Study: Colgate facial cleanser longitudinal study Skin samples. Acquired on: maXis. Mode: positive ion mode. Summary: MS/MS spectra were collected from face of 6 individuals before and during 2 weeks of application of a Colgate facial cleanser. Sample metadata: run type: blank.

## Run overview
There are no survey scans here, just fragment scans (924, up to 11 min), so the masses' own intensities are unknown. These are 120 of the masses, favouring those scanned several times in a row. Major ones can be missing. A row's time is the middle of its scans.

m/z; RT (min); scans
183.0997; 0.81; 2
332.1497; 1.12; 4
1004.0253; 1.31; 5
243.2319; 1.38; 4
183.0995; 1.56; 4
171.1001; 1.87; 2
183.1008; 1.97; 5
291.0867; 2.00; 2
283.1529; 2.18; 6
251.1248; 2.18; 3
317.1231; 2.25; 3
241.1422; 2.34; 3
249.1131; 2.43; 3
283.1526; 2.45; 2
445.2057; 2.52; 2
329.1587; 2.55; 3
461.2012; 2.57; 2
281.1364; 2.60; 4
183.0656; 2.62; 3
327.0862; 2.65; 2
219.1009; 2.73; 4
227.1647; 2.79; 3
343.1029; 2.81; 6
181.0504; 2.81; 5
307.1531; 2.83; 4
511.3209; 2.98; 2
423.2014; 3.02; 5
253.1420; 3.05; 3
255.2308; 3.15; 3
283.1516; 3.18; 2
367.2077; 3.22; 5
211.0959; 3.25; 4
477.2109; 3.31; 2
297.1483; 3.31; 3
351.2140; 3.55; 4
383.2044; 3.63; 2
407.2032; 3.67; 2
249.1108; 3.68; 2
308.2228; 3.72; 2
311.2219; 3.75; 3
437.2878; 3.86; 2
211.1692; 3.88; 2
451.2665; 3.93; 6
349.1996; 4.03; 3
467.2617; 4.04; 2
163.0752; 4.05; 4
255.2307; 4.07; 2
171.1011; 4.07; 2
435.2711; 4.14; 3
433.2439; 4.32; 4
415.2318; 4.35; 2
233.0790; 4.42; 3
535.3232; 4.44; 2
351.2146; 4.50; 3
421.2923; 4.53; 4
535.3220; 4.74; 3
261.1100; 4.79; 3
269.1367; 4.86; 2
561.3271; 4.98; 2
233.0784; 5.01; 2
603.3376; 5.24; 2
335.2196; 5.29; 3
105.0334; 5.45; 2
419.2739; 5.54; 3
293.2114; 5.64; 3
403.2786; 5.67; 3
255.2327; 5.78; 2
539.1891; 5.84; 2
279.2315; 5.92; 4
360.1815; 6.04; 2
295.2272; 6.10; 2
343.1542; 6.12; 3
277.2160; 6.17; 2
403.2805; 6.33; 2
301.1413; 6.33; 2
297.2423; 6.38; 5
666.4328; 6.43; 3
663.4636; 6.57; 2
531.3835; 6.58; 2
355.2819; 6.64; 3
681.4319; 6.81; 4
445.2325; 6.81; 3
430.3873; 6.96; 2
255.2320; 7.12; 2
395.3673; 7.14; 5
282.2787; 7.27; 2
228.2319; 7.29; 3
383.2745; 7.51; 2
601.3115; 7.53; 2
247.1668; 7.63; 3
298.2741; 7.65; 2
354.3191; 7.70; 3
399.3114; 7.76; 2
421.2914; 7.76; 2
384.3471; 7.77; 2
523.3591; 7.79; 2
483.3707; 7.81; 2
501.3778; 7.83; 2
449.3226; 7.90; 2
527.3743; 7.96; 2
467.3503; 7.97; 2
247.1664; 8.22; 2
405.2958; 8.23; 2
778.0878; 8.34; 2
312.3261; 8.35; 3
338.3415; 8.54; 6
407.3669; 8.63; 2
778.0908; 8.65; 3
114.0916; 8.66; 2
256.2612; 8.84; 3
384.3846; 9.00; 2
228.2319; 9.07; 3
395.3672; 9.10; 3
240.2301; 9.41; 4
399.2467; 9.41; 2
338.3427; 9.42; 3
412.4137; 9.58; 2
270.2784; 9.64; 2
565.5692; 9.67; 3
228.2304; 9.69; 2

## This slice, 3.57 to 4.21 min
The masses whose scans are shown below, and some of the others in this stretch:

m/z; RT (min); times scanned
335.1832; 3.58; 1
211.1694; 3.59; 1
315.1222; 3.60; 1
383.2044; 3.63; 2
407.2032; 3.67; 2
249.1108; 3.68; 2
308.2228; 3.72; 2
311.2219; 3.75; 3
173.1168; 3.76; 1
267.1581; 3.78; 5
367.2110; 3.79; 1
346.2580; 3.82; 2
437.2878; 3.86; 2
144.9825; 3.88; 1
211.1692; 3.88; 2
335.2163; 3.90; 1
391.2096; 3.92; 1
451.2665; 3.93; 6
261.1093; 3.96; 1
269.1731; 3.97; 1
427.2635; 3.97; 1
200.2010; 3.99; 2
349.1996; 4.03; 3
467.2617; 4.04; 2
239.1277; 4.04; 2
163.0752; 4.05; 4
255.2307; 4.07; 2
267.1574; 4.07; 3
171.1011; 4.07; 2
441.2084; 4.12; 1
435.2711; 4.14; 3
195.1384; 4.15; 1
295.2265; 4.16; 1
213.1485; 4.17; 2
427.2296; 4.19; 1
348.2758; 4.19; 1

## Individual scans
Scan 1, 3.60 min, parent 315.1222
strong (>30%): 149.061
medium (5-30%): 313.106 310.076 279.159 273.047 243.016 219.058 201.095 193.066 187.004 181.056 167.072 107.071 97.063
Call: Likely formula C18H18O5 ([M+H]+, ion C18H19O5+).

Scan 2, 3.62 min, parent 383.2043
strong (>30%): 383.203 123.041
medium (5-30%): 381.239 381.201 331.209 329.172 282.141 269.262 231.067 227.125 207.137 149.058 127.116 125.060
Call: Neutral losses: 3 H2O to 329.172.

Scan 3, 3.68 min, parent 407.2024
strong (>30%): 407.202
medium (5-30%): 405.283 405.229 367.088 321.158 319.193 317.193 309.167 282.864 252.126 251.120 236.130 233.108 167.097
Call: Best ion formula, uncertain: C20H32NaO7+. This spectrum alone may not be enough to confirm it.

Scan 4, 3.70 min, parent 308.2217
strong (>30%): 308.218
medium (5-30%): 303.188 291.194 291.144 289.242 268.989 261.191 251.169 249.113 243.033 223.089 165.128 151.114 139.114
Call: Neutral losses: NH3 to 291.194. By mass alone: 165.128 C11H17O+.

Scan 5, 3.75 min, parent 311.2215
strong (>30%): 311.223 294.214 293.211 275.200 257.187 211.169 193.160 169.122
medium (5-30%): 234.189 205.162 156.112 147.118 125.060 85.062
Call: Likely formula C18H30O4 ([M+H]+, ion C18H31O4+).

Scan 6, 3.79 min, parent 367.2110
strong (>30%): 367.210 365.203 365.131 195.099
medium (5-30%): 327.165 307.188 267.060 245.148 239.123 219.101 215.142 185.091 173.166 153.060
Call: Best ion formula, uncertain: C20H31O6+. Much of the strong signal is not assigned to this ion.

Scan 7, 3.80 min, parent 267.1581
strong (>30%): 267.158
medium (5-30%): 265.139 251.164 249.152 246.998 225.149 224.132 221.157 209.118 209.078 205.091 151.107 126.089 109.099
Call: Likely formula C15H22O4 ([M+H]+, ion C15H23O4+).

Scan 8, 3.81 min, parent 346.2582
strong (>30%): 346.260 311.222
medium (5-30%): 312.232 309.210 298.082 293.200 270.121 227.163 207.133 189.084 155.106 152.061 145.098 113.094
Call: Neutral losses: H2O + NH3 to 311.222. Ranked ion formulas (unconfirmed): C18H36NO5+, score 0.18.

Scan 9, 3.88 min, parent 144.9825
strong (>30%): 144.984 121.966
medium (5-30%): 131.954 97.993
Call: Composition C5H2N2NaS+; not identified further. Much of the strong signal is not assigned to this ion.

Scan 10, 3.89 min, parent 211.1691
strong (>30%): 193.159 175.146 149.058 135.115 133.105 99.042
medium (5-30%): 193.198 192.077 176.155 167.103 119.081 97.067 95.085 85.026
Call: Likely formula C13H22O2 ([M+H]+, ion C13H23O2+).

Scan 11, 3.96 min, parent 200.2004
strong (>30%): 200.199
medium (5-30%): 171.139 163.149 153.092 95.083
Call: Composition C12H26NO+; not identified further.

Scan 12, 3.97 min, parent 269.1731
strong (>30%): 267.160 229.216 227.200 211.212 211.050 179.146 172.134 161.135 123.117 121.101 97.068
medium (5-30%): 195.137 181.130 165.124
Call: Neutral losses: C6H10O4 to 123.117. By mass alone: 123.117 C9H15+.

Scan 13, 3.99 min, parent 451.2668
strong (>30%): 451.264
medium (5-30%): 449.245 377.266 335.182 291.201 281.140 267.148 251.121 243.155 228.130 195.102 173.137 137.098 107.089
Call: Neutral losses: C2H2O3 to 377.266.

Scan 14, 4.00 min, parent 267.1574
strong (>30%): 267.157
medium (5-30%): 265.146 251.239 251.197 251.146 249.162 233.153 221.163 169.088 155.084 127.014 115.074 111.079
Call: Best ion formula, uncertain: C15H23O4+. A better scan would help confirm this.

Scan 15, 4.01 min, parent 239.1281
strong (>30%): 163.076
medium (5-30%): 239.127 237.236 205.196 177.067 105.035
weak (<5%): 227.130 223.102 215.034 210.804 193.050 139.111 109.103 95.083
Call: Best ion formula, uncertain: C13H19O4+. This spectrum alone may not be enough to confirm it. (p = 0.62).
Annotated peaks:
  163.076: C10H11O2+
  239.127: C13H19O4+ precursor

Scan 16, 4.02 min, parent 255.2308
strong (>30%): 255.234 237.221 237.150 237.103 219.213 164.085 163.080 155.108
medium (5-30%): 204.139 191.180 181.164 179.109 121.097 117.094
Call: Best ion formula, uncertain: C16H31O2+. Much of the strong signal is not assigned to this ion.

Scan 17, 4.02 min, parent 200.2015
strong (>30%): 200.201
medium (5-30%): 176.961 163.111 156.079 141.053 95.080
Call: Best ion formula, uncertain: C12H26NO+.

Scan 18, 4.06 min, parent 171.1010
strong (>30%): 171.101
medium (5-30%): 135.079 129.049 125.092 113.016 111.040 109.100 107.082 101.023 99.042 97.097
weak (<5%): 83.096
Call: Best ion formula, uncertain: C9H15O3+. A better scan would help confirm this.

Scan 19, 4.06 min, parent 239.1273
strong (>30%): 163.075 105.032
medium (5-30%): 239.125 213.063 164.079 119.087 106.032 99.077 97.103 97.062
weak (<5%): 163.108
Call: Ranked ion formulas (unconfirmed): C13H19O4+, score 0.42.

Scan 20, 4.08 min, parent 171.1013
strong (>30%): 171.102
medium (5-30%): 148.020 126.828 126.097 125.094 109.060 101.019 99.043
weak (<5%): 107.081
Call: Likely formula C9H14O3 ([M+H]+, ion C9H15O3+).

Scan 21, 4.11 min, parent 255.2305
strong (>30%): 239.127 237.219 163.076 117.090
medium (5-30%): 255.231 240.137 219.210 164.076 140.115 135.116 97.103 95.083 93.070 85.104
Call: Best ion formula, uncertain: C16H31O2+. Much of the strong signal is not assigned to this ion.

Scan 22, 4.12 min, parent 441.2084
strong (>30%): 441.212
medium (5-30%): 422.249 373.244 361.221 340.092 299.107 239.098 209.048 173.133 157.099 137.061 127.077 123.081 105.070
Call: By mass alone: 173.133 C13H17+, 137.061 C8H9O2+, 105.070 C8H9+.

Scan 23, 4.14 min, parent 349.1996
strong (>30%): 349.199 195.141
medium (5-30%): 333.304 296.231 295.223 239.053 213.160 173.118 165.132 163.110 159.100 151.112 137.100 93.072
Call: Best ion formula, uncertain: C20H29O5+. Much of the strong signal is not assigned to this ion.

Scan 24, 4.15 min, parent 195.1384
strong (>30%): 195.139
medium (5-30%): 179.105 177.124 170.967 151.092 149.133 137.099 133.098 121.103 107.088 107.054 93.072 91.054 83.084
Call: Likely formula C12H18O2 ([M+H]+, ion C12H19O2+).

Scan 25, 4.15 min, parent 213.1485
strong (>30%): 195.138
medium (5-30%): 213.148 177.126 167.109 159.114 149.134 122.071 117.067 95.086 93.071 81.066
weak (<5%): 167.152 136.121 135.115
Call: Likely formula C12H20O3 ([M+H]+, ion C12H21O3+). A better scan would help confirm this. (p = 0.80).
Annotated peaks:
  95.086: C7H11+
  177.126: C12H17O+
  195.138: C12H19O2+
  213.148: C12H21O3+ precursor
Ranked candidates for C12H20O3 [M+H]+:
  0.08 2-ethyl-4-(2-oxocyclopentyl)pentanoic acid, CCC(CC(C)C1CCCC1=O)C(=O)O
  0.03 Alkyldihydropyrone D, CC1=C(O)CC(CCCC(C)C)OC1=O
  0.89 something else

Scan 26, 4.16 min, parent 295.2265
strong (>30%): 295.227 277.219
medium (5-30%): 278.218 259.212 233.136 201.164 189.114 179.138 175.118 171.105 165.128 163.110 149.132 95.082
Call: Composition C18H31O3+; not identified further.

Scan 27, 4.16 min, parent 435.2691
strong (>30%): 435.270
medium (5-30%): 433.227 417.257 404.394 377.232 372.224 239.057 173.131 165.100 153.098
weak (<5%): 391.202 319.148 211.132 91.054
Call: Neutral losses: H2O to 417.257. By mass alone: 91.054 C7H7+. Often a marker: 91.054 (benzyl or tropylium); isomers are possible.

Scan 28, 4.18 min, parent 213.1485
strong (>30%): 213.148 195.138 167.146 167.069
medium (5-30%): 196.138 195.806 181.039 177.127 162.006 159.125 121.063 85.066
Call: Likely formula C12H20O3 ([M+H]+, ion C12H21O3+).

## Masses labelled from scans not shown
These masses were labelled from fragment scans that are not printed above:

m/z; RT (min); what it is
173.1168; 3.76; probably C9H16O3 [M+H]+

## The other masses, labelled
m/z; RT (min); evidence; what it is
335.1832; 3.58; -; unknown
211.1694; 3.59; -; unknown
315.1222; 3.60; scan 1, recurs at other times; probably C18H18O5 [M+H]+ (perhaps background, or a peak's tail)
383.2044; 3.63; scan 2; unknown
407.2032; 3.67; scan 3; tentatively C20H32NaO7+
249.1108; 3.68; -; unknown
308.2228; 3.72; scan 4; unknown
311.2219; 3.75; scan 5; probably C18H30O4 [M+H]+
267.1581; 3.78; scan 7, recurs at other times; probably C15H22O4 [M+H]+ (perhaps background, or a peak's tail)
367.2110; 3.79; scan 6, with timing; tentatively C20H31O6+ (the spectrum may be mixed), though it may just be [2M+Na]+ of the molecule that gives 173.1168 (C9H16O3)
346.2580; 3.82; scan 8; unknown
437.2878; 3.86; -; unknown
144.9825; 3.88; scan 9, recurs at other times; probably C5H2N2NaS+ (the spectrum may be mixed) (perhaps background, or a peak's tail)
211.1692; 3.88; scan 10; probably C13H22O2 [M+H]+
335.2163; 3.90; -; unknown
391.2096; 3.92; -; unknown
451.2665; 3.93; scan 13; unknown
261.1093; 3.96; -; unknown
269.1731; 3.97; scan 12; unknown
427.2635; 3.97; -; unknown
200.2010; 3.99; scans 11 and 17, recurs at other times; probably C12H26NO+ (perhaps background, or a peak's tail)
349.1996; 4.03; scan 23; tentatively C20H29O5+ (the spectrum may be mixed)
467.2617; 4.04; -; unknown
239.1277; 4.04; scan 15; tentatively C13H19O4+
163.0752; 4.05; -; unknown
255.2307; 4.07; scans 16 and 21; tentatively C16H31O2+ (the spectrum may be mixed)
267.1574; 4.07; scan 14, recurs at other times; tentatively C15H23O4+ (perhaps background, or a peak's tail)
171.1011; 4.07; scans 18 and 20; probably C9H14O3 [M+H]+
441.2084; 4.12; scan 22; unknown
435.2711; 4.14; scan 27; unknown
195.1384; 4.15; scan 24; probably C12H18O2 [M+H]+
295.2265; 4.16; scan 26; probably C18H31O3+
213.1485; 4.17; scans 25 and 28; probably C12H20O3 [M+H]+
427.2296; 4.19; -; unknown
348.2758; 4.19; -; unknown